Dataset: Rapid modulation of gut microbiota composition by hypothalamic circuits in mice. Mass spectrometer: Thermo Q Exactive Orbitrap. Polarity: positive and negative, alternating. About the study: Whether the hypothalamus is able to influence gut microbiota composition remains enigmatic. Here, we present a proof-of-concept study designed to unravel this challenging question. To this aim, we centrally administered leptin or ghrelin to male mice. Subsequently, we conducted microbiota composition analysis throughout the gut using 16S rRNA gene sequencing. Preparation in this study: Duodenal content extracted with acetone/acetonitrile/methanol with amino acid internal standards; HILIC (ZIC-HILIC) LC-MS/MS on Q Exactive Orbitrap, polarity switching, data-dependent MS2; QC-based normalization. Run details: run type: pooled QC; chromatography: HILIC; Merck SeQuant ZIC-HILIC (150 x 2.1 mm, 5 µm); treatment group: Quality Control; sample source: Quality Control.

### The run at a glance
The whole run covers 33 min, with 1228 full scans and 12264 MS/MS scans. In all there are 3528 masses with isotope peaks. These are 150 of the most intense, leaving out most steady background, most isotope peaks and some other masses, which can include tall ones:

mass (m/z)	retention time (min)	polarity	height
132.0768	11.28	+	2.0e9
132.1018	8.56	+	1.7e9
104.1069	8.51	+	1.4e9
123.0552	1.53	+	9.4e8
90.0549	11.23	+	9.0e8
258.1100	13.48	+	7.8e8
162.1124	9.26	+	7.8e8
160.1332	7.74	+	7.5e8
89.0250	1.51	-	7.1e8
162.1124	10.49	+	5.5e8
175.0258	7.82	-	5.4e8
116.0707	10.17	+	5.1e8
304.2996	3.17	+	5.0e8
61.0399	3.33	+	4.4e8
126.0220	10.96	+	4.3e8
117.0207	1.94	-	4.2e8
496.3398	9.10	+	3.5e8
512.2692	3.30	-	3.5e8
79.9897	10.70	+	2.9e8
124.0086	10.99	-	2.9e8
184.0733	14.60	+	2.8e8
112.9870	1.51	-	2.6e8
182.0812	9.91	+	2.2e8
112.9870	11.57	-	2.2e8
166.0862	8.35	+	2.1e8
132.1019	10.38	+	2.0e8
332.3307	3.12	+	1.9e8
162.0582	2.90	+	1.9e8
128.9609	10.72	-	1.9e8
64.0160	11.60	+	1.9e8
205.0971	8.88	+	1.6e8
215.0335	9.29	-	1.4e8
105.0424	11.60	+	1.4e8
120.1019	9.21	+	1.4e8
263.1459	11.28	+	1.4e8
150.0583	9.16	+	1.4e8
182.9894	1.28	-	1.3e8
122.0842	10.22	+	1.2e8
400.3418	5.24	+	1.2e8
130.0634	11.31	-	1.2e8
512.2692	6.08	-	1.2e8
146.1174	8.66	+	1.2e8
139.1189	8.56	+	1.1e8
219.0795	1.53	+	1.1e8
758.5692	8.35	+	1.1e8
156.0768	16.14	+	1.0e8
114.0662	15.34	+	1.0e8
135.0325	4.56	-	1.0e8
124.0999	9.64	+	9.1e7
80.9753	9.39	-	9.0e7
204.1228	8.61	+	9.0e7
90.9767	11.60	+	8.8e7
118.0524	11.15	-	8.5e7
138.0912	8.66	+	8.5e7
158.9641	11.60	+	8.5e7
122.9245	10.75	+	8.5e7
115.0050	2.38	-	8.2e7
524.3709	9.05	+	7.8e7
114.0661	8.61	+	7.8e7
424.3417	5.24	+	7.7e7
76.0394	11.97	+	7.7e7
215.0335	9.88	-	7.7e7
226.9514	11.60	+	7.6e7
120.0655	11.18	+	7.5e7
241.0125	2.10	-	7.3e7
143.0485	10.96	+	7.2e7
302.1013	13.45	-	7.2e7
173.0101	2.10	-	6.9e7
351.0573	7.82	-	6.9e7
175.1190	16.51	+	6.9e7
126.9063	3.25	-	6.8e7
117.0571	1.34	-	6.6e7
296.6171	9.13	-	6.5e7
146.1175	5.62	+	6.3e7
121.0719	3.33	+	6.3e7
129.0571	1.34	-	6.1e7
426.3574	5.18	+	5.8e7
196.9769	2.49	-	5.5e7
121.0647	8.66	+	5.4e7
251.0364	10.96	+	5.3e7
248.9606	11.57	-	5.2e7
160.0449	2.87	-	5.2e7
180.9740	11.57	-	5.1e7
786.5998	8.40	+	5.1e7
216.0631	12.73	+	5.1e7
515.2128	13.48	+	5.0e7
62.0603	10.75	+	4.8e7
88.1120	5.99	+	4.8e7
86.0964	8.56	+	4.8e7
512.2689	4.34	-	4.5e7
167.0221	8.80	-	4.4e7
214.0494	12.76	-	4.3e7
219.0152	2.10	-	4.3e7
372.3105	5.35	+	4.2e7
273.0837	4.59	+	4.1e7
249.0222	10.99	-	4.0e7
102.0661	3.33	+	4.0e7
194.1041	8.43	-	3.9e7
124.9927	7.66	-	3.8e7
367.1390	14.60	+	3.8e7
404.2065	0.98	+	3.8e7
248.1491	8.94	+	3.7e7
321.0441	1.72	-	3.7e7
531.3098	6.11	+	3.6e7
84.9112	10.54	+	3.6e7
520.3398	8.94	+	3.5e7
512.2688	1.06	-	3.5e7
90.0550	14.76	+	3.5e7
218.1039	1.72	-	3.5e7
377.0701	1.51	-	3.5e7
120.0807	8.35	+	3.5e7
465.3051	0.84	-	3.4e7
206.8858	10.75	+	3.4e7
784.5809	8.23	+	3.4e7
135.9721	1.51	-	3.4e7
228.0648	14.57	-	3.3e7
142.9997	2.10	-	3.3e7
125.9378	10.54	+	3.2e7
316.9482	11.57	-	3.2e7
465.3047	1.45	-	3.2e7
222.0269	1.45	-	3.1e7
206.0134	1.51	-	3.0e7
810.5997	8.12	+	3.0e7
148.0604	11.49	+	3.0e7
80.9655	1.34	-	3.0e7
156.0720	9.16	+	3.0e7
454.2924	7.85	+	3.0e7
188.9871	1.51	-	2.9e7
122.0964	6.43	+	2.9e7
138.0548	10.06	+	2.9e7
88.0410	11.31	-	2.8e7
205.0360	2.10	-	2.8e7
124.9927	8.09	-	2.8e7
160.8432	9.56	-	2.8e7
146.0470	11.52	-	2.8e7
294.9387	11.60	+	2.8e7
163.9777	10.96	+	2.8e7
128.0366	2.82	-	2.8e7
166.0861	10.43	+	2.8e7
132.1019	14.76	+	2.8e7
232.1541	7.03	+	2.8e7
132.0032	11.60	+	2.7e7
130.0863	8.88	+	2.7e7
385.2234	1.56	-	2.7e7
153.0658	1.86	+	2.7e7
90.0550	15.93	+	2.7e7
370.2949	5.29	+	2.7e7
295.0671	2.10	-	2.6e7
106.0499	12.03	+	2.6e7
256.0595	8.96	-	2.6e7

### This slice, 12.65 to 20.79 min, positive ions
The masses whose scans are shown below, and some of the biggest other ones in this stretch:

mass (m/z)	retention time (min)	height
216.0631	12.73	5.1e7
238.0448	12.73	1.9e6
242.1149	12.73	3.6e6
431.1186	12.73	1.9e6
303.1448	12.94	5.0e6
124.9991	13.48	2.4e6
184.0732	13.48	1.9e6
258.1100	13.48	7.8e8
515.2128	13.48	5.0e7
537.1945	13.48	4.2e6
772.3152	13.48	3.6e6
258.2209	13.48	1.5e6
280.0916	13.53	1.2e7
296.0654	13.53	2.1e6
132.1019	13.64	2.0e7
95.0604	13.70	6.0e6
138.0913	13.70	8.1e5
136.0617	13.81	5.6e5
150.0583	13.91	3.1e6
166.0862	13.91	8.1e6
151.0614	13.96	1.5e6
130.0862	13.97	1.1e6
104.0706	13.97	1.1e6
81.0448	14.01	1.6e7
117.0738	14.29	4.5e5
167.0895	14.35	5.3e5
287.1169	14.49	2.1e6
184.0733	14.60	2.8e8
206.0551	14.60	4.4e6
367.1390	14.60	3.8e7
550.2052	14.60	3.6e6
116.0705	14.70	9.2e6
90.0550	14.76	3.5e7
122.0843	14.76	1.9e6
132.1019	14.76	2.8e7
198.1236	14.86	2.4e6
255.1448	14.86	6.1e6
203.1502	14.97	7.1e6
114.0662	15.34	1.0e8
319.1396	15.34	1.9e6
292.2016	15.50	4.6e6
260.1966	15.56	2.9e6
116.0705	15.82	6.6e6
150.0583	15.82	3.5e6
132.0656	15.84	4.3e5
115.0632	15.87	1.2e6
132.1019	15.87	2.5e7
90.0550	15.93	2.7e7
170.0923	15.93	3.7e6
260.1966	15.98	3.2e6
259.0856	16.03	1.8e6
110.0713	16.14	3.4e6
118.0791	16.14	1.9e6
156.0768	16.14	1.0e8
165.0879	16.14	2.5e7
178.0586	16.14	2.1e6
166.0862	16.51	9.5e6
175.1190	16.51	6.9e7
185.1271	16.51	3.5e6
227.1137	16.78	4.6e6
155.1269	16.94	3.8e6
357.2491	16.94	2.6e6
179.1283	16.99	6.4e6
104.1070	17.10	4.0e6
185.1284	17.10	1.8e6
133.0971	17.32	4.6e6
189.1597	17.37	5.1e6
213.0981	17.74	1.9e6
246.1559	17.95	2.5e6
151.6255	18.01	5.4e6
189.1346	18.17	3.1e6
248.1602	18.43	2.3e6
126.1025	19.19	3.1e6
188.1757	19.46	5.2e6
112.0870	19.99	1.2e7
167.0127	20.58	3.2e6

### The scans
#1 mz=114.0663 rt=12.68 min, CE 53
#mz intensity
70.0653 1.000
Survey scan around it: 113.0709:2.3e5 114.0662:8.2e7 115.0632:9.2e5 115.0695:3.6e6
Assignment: Composition C4H8N3O+; not identified further. May be an in-source fragment.

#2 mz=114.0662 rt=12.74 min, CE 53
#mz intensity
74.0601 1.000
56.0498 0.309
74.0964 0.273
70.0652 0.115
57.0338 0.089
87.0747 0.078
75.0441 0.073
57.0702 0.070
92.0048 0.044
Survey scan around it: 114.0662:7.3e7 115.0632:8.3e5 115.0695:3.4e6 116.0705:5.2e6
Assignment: Composition C4H8N3O+; not identified further. This scan alone may not settle the call.
Assigned peaks: m/z 56.0498 C3H6N+ (loss of CH2N2O); m/z 57.0338 C3H5O+ (loss of CH3N3); m/z 74.0601 C3H8NO+ (loss of CN2)

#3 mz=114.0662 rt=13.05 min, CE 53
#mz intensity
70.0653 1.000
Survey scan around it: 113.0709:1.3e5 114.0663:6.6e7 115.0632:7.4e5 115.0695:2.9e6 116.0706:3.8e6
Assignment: Composition C4H8N3O+; not identified further. May be an in-source fragment.

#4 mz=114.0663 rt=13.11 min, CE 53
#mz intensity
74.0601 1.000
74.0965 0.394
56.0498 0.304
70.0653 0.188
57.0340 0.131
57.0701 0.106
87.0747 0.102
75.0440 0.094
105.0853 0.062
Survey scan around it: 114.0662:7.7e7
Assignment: Composition C4H8N3O+; not identified further. This scan alone may not settle the call.
Assigned peaks: m/z 56.0498 C3H6N+ (loss of CH2N2O); m/z 57.0340 C3H5O+ (loss of CH3N3); m/z 74.0601 C3H8NO+ (loss of CN2)

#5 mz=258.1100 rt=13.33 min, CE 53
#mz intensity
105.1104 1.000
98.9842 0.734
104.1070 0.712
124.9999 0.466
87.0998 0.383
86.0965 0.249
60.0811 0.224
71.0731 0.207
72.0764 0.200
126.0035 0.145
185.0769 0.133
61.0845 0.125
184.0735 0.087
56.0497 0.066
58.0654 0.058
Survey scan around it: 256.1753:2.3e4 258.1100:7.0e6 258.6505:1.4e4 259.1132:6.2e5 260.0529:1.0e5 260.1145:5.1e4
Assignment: Composition C8H21NO6P+; not identified further. Class: Glycerophospholipids.
Assigned peaks: m/z 56.0497 C3H6N+; m/z 58.0654 C3H8N+; m/z 60.0811 C3H10N+ (loss of C5H11O6P); m/z 86.0965 C5H12N+ (loss of C3H9O6P); m/z 98.9842 H4O4P+ (loss of C8H17NO2); m/z 104.1070 C5H14NO+ (loss of C3H7O5P); m/z 124.9999 C2H6O4P+ (loss of C6H15NO2); m/z 184.0735 C5H15NO4P+ (loss of C3H6O2)

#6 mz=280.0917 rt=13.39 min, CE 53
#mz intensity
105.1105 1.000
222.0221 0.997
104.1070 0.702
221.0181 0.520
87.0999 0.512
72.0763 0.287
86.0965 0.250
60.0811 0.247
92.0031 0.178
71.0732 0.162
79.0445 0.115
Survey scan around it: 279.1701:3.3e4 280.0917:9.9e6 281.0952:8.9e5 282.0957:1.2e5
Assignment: Appears at about the same time as scan 5, and together they fit one molecule, C8H20NO6P, as [M+H]+ there and [M+Na]+ here. That would make the ion C8H20NNaO6P+.

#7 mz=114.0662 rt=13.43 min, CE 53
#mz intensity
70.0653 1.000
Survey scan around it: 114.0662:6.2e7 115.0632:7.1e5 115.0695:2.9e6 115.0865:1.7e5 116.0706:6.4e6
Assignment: Composition C4H8N3O+; not identified further.

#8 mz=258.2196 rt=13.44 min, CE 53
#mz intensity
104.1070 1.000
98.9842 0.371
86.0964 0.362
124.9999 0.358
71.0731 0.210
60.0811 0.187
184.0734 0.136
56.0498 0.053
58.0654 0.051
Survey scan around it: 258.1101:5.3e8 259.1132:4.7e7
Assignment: Fragments with one fitting formula: 104.1070 C5H14NO+, 86.0964 C5H12N+, 60.0811 C3H10N+, 58.0654 C3H8N+, 56.0498 C3H6N+. Possible markers: 104.1070 (choline). Formula: undetermined. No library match. The spectrum may be mixed.

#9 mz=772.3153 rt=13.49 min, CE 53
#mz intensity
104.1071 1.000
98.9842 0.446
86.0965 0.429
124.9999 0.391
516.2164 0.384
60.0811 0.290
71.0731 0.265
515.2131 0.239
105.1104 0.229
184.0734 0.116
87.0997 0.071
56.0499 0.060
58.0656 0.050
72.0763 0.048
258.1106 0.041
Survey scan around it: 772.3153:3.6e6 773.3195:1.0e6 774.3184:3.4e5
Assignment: Fragments with one fitting formula: 104.1071 C5H14NO+, 86.0965 C5H12N+, 60.0811 C3H10N+, 56.0499 C3H6N+. Possible markers: 104.1071 (choline). Formula: undetermined. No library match.

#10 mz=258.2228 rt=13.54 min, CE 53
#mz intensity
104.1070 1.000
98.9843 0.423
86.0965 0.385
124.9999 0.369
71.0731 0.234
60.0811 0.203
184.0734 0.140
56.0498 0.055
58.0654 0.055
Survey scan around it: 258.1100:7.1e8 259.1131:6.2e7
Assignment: Fragments with one fitting formula: 86.0965 C5H12N+, 60.0811 C3H10N+, 58.0654 C3H8N+, 56.0498 C3H6N+. Formula: undetermined. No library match. The spectrum may be mixed.

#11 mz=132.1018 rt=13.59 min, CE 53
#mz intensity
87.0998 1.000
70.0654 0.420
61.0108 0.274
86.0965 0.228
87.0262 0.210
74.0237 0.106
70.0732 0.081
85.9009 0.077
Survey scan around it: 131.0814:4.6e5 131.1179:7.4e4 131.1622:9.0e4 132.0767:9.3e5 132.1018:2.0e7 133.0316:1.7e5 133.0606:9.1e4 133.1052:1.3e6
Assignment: Ion C6H14NO2+, likely [M+H]+ of C6H13NO2; structure open. Some main peaks are unassigned, so the spectrum may be mixed.

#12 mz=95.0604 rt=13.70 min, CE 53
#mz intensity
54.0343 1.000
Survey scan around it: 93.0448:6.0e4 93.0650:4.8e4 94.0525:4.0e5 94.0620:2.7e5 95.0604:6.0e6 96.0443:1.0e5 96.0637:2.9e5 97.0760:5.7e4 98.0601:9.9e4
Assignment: Composition C5H7N2+; not identified further.
Assigned peaks: m/z 54.0343 C3H4N+ (loss of C2H3N)

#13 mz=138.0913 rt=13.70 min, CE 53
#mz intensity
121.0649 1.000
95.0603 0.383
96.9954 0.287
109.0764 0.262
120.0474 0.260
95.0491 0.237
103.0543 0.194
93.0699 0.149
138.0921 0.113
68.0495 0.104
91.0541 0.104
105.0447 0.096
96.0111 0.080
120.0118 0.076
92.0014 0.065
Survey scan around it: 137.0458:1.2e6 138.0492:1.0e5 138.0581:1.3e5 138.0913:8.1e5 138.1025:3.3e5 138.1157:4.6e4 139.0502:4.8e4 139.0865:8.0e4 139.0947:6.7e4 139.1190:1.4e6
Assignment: Ion C8H12NO+, likely [M+H]+ of C8H11NO; structure open.
Ranked candidates for C8H11NO [M+H]+: Tyramine, NCCc1ccc(O)cc1 0.39; m-Tyramine, NCCc1cccc(O)c1 0.05; 2-(2-aminoethyl)phenol, NCCc1ccccc1O 0.03; none of these 0.53
Assigned peaks: m/z 68.0495 C4H6N+ (loss of C4H6O); m/z 91.0541 C7H7+ (loss of CH5NO); m/z 93.0699 C7H9+ (loss of CH3NO); m/z 95.0491 C6H7O+ (loss of C2H5N); m/z 103.0543 C8H7+ (loss of H2O + NH3); m/z 121.0649 C8H9O+ (loss of NH3); m/z 138.0921 precursor

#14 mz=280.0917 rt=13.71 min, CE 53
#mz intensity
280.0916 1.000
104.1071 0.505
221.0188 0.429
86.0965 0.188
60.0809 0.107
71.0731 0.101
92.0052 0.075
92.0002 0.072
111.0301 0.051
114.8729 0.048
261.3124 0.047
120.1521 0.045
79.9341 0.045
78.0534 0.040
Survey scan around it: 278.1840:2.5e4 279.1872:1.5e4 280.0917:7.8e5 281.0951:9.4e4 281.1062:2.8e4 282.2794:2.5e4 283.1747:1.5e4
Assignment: This mass peaks at the same time as that of scan 5, and together they fit one molecule, C8H20NO6P, as [M+H]+ there and [M+Na]+ here. Formula C8H20NO6P, ion [M+Na]+. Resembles Glycero-3-phosphocholine (C[N+](C)(C)CCOP(=O)([O-])OCC(O)CO) but not peak for peak; possibly an isomer. Belongs to Lipids and lipid-like molecules > Glycerophospholipids.
Assigned peaks: m/z 60.0809 C3H10N+; m/z 86.0965 C5H12N+ (loss of C3H8NaO6P); m/z 104.1071 C5H14NO+ (loss of C3H6NaO5P); m/z 221.0188 C5H11NaO6P+ (loss of C3H9N); m/z 280.0916 precursor

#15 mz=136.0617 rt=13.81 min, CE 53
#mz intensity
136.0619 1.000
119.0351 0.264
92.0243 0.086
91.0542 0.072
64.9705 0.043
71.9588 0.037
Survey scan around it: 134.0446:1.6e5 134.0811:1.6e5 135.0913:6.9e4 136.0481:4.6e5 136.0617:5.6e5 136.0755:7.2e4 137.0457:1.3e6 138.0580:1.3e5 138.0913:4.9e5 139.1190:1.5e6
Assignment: Composition C5H6N5+; not identified further. Class: Imidazopyrimidines.
Assigned peaks: m/z 92.0243 C4H2N3+ (loss of CH4N2); m/z 119.0351 C5H3N4+ (loss of NH3); m/z 136.0619 precursor

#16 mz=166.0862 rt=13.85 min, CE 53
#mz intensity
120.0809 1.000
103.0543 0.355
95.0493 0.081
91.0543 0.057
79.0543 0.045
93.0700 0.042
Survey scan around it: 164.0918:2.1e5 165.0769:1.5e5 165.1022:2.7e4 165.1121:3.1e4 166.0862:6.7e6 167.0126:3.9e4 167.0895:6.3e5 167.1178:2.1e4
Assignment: Neutral formula C9H11NO2 ([M+H]+); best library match Phenylalanine, SMILES NC(Cc1ccccc1)C(=O)O.
Assigned peaks: m/z 79.0543 C6H7+ from *c1ccccc1; m/z 91.0543 C7H7+ benzyl/tropylium; m/z 93.0700 C7H9+ from *Cc1ccccc1; m/z 95.0493 C6H7O+ (loss of C3H5NO); m/z 103.0543 C8H7+ (loss of CH5NO2); m/z 120.0809 C8H10N+ phenylalanine immonium

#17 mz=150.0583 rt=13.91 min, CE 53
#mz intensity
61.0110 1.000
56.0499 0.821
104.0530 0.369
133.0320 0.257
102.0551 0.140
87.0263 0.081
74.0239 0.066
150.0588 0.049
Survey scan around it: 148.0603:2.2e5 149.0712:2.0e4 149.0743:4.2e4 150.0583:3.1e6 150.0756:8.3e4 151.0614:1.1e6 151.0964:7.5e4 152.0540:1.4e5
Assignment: [M+H]+ of Methionine (C5H11NO2S); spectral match. CSCCC(N)C(=O)O. Class: Organic acids and derivatives / Carboxylic acids and derivatives.
Assigned peaks: m/z 56.0499 C3H6N+ (loss of C2H6O2S); m/z 61.0110 C2H5S+ (loss of C3H7NO2); m/z 74.0239 C2H4NO2+ (loss of C3H8S); m/z 87.0263 C4H7S+ (loss of CH5NO2); m/z 102.0551 C4H8NO2+ (loss of CH4S); m/z 104.0530 C4H10NS+ (loss of CH2O2); m/z 133.0320 C5H9O2S+ (loss of NH3); m/z 150.0588 precursor

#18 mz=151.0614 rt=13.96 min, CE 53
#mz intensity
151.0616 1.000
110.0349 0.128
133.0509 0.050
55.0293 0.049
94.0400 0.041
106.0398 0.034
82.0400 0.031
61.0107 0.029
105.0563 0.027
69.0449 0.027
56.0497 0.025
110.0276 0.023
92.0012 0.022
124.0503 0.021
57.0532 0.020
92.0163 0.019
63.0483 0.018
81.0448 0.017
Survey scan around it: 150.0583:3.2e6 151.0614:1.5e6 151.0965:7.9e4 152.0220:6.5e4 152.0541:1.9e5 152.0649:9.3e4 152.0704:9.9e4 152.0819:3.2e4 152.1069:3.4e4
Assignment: Composition C6H7N4O+; not identified further. Class: Imidazopyrimidines.
Assigned peaks: m/z 55.0293 C2H3N2+ (loss of C4H4N2O); m/z 56.0497 C3H6N+ (loss of C3HN3O); m/z 69.0449 C3H5N2+ (loss of C3H2N2O); m/z 81.0448 C4H5N2+ (loss of C2H2N2O); m/z 82.0400 C3H4N3+ (loss of C3H3NO); m/z 92.0012 C4N2O+•; m/z 94.0400 C4H4N3+ (loss of C2H3NO); m/z 106.0398 C5H4N3+ (loss of CH3NO); m/z 110.0349 C4H4N3O+ (loss of C2H3N); m/z 124.0503 C5H6N3O+ (loss of HCN); m/z 133.0509 C6H5N4+ (loss of H2O); m/z 151.0616 precursor

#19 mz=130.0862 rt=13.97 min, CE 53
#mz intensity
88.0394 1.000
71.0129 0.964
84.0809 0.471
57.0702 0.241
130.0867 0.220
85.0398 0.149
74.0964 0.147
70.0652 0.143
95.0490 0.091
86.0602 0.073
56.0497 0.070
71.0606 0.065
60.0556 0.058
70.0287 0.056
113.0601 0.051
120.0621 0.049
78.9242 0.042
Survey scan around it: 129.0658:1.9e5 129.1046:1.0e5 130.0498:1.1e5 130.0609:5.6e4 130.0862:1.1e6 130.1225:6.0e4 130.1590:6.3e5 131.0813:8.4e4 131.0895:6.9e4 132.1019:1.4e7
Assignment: Ion C6H12NO2+, likely [M+H]+ of C6H11NO2; structure open.
Ranked candidates for C6H11NO2 [M+H]+: CC(C)NC(=O)C=CO (in silico) 0.09; 3-propoxyprop-2-enamide, CCCOC=CC(N)=O 0.03; 3-hydroxy-N-propylprop-2-enamide, CCCNC(=O)C=CO 0.03; none of these 0.85
Assigned peaks: m/z 56.0497 C3H6N+ (loss of C3H6O2); m/z 57.0702 C4H9+ (loss of C2H3NO2); m/z 70.0287 C3H4NO+ (loss of C3H8O); m/z 70.0652 C4H8N+ (loss of C2H4O2); m/z 71.0129 C3H3O2+ (loss of C3H9N); m/z 74.0964 C4H12N+ (loss of C2O2); m/z 84.0809 C5H10N+ (loss of CH2O2); m/z 86.0602 C4H8NO+ (loss of C2H4O); m/z 88.0394 C3H6NO2+ (loss of C3H6); m/z 95.0490 C6H7O+ (loss of H2O + NH3); m/z 113.0601 C6H9O2+ (loss of NH3); m/z 130.0867 precursor

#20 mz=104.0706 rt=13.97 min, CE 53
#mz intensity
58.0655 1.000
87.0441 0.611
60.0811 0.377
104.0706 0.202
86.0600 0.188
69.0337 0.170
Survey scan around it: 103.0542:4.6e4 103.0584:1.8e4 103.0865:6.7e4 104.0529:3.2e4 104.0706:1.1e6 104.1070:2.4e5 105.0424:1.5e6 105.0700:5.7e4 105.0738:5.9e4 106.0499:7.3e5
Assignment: Ion C4H10NO2+, likely [M+H]+ of C4H9NO2; structure open.
Assigned peaks: m/z 58.0655 C3H8N+ (loss of CH2O2); m/z 60.0811 C3H10N+ (loss of CO2); m/z 69.0337 C4H5O+ (loss of H2O + NH3); m/z 86.0600 C4H8NO+ (loss of H2O); m/z 87.0441 C4H7O2+ (loss of NH3); m/z 104.0706 precursor

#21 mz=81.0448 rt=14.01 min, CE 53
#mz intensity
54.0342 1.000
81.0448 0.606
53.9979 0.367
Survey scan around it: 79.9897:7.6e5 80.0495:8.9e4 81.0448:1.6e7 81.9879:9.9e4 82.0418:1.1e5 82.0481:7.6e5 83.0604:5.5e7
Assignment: Composition C4H5N2+; not identified further.
Ranked candidates for C4H4N2 [M+H]+: Pyrimidine, c1cncnc1 0.08; Pyrazine, c1cnccn1 0.08; none of these 0.84
Assigned peaks: m/z 54.0342 C3H4N+ (loss of HCN); m/z 81.0448 precursor

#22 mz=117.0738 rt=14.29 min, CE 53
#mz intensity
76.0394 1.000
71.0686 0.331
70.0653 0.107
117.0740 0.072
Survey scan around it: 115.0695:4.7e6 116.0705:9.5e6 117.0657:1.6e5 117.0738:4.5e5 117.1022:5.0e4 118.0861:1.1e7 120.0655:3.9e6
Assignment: [M+H]+ of C5H9NO2; best candidate, uncertain: Proline, O=C(O)C1CCCN1. What was isolated is the M+1 isotope of that ion.

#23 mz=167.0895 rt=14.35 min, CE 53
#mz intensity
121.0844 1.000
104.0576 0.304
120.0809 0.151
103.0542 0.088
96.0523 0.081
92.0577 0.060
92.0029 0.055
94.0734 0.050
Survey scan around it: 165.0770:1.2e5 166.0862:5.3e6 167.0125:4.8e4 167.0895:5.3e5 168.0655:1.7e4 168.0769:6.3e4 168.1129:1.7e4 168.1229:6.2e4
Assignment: Composition C9H12NO2+; not identified further. What was isolated is the M+1 isotope of that ion.

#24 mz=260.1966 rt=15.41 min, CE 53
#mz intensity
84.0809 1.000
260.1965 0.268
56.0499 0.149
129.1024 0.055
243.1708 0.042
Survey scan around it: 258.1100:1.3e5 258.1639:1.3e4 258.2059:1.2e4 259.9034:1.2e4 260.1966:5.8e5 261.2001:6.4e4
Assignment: H-Lys-Leu-OH, C12H25N3O3, [M+H]+, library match (level 2). SMILES CC(C)CC(NC(=O)C(N)CCCCN)C(=O)O No standard was run, so an isomer is possible. Class: Organic acids and derivatives / Carboxylic acids and derivatives.
Assigned peaks: m/z 56.0499 C3H6N+; m/z 84.0809 C5H10N+ (loss of C7H16N2O3); m/z 129.1024 C6H13N2O+ (loss of C6H13NO2); m/z 243.1708 C12H23N2O3+ (loss of NH3); m/z 260.1965 precursor

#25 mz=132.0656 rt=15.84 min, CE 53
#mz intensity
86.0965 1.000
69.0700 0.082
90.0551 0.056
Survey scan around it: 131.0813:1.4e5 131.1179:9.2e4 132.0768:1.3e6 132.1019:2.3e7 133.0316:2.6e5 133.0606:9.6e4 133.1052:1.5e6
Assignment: Composition C5H10NO3+; not identified further. Some main peaks are unassigned, so the spectrum may be mixed. The spectrum may be mixed.

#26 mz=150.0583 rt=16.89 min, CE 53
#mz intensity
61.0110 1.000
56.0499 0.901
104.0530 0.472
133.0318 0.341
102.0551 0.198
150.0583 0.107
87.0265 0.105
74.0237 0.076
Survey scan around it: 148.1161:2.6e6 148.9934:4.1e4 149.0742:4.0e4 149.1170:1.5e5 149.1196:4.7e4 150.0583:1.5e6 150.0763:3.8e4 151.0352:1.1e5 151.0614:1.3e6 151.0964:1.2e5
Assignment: C5H11NO2S, seen as [M+H]+. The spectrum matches Methionine, CSCCC(N)C(=O)O (MSI level 2). (Carboxylic acids and derivatives).
Assigned peaks: m/z 56.0499 C3H6N+ (loss of C2H6O2S); m/z 61.0110 C2H5S+ (loss of C3H7NO2); m/z 74.0237 C2H4NO2+ (loss of C3H8S); m/z 87.0265 C4H7S+ (loss of CH5NO2); m/z 102.0551 C4H8NO2+ (loss of CH4S); m/z 104.0530 C4H10NS+ (loss of CH2O2); m/z 133.0318 C5H9O2S+ (loss of NH3); m/z 150.0583 precursor

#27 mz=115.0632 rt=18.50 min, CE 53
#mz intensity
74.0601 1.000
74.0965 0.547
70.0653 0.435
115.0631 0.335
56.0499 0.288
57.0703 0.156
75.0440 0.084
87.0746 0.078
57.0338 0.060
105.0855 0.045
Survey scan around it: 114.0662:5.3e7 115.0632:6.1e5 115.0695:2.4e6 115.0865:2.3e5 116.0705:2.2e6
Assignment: Fragments with one fitting formula: 75.0440 C3H7O2+, 74.0601 C3H8NO+, 70.0653 C4H8N+, 57.0703 C4H9+, 57.0338 C3H5O+, 56.0499 C3H6N+. Possible markers: 70.0653 (proline immonium). Formula: undetermined. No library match. The spectrum may be mixed.

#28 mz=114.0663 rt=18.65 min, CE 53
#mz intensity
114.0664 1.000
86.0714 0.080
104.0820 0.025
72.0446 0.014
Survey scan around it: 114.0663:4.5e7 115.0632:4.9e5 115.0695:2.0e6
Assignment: Likely Creatinine, CN1CC(=O)NC1=N (C4H7N3O, [M+H]+).
Ranked candidates: Creatinine, CN1CC(=O)NC1=N as [M+H]+ 0.71; Creatine, CN(CC(=O)O)C(=N)N as [M+H-H2O]+ 0.05; none of these 0.24
Assigned peaks: m/z 72.0446 C3H6NO+ (loss of CH2N2); m/z 86.0714 C3H8N3+ (loss of CO); m/z 114.0664 precursor

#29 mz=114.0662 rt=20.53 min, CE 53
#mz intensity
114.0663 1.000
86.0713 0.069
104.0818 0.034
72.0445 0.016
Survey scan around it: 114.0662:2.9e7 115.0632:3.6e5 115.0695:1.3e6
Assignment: Likely Creatinine, CN1CC(=O)NC1=N (C4H7N3O, [M+H]+).
Ranked candidates: Creatinine, CN1CC(=O)NC1=N as [M+H]+ 0.71; Creatine, CN(CC(=O)O)C(=N)N as [M+H-H2O]+ 0.05; none of these 0.24
Assigned peaks: m/z 72.0445 C3H6NO+ (loss of CH2N2); m/z 86.0713 C3H8N3+ (loss of CO); m/z 114.0663 precursor

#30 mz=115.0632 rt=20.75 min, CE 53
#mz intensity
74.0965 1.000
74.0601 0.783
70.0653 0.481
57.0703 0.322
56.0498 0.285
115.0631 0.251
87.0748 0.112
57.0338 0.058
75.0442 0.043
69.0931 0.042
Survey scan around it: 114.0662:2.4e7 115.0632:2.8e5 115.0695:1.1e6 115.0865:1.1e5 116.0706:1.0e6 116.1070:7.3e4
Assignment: Fragments with one fitting formula: 74.0601 C3H8NO+, 70.0653 C4H8N+, 57.0703 C4H9+, 57.0338 C3H5O+, 56.0498 C3H6N+. Possible markers: 70.0653 (proline immonium). Formula: undetermined. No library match. The spectrum may be mixed.

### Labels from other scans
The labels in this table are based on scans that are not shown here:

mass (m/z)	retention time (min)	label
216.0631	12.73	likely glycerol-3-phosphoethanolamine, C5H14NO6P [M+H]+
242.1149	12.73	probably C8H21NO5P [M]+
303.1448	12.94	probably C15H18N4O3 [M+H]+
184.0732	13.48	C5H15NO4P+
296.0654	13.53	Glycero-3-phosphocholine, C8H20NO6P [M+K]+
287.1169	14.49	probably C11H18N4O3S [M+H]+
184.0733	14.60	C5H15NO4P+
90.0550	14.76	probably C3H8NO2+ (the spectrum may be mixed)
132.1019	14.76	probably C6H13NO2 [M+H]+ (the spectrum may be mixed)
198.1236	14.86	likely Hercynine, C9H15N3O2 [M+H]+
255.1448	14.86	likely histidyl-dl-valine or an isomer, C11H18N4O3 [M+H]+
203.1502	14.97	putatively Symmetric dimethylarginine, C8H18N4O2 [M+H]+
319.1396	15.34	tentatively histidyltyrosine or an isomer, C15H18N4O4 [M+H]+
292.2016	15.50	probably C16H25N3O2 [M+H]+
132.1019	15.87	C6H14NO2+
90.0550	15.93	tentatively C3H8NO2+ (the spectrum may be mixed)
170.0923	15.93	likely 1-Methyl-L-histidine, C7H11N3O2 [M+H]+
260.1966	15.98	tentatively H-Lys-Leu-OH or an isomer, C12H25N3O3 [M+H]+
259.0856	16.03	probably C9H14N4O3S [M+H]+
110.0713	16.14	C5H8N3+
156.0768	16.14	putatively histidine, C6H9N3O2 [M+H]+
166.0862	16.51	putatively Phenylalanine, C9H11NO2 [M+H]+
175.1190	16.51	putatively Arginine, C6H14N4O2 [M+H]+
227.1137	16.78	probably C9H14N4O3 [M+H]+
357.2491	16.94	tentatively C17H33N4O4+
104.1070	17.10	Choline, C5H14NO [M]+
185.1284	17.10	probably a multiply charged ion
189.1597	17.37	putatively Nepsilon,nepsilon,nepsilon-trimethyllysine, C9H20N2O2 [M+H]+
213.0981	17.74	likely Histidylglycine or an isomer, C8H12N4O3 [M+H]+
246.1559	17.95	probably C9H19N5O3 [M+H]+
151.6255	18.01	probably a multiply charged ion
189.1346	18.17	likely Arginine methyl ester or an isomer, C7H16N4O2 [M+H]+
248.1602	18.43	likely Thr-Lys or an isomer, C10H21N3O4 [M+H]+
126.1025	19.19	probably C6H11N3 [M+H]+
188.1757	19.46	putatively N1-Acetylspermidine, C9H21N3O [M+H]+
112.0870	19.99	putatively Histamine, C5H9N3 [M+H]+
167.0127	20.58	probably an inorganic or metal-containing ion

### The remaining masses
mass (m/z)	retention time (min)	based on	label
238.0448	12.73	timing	probably [M+Na]+ of the molecule that gives 216.0631 (likely glycerol-3-phosphoethanolamine)
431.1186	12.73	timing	probably [2M+H]+ of the molecule that gives 216.0631 (likely glycerol-3-phosphoethanolamine)
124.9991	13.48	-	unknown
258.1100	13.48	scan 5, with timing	probably [M+H]+ of the molecule that gives 296.0654 (Glycero-3-phosphocholine)
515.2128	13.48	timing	probably [2M+H]+ of the molecule that gives 296.0654 (Glycero-3-phosphocholine)
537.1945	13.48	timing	probably [2M+Na]+ of the molecule that gives 296.0654 (Glycero-3-phosphocholine)
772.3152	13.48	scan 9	unknown
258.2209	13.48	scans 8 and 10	unknown
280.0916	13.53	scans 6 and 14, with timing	probably [M+Na]+ of the molecule that gives 296.0654 (Glycero-3-phosphocholine)
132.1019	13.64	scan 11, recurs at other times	probably C6H13NO2 [M+H]+ (the spectrum may be mixed) (perhaps background, or a peak's tail)
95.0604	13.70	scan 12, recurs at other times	C5H7N2+ (perhaps background, or a peak's tail)
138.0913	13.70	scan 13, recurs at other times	probably C8H11NO [M+H]+ (perhaps background, or a peak's tail)
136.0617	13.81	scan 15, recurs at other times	C5H6N5+ (perhaps background, or a peak's tail)
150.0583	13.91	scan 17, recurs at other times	putatively Methionine, C5H11NO2S [M+H]+ (perhaps background, or a peak's tail)
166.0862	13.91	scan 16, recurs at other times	putatively Phenylalanine, C9H11NO2 [M+H]+ (perhaps background, or a peak's tail)
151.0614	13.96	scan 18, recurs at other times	C6H7N4O+ (perhaps background, or a peak's tail)
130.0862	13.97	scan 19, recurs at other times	probably C6H11NO2 [M+H]+ (perhaps background, or a peak's tail)
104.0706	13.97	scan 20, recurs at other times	probably C4H9NO2 [M+H]+ (perhaps background, or a peak's tail)
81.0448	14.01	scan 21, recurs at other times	C4H5N2+ (perhaps background, or a peak's tail)
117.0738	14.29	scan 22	perhaps an isotope peak of C5H10NO2+
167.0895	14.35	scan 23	perhaps an isotope peak of C9H12NO2+
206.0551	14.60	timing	probably [M+Na]+ of the molecule that gives 184.0733 (C5H14NO4P)
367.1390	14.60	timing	probably [2M+H]+ of the molecule that gives 184.0733 (C5H14NO4P)
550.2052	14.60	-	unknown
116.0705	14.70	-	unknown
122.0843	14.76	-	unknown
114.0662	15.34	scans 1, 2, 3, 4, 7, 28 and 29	likely Creatinine, C4H7N3O [M+H]+
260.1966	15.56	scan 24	putatively H-Lys-Leu-OH or an isomer, C12H25N3O3 [M+H]+
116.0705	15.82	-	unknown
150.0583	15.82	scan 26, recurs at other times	putatively Methionine, C5H11NO2S [M+H]+ (perhaps background, or a peak's tail)
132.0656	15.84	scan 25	probably C5H10NO3+ (the spectrum may be mixed)
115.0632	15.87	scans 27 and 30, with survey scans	probably an isotope peak of 114.0662
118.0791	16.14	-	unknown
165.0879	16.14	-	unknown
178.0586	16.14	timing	probably [M+Na]+ of the molecule that gives 156.0768 (putatively histidine)
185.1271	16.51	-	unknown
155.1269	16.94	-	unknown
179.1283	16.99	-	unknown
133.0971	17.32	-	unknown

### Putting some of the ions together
- At 12.73 min, 3 masses probably come from one molecule, likely glycerol-3-phosphoethanolamine (C5H14NO6P): 216.0631 [M+H]+, 238.0448 [M+Na]+ and 431.1186 [2M+H]+.
- At 13.53 min, 5 masses probably come from one molecule, Glycero-3-phosphocholine (C8H20NO6P): 296.0654 [M+K]+, 258.1100 [M+H]+, 280.0916 [M+Na]+, 515.2128 [2M+H]+ and 537.1945 [2M+Na]+.
- At 14.60 min, 3 masses probably come from one molecule, C5H14NO4P: 184.0733 [M+H]+, 206.0551 [M+Na]+ and 367.1390 [2M+H]+.
- At 16.14 min, 2 masses probably come from one molecule, putatively histidine (C6H9N3O2): 156.0768 [M+H]+ and 178.0586 [M+Na]+.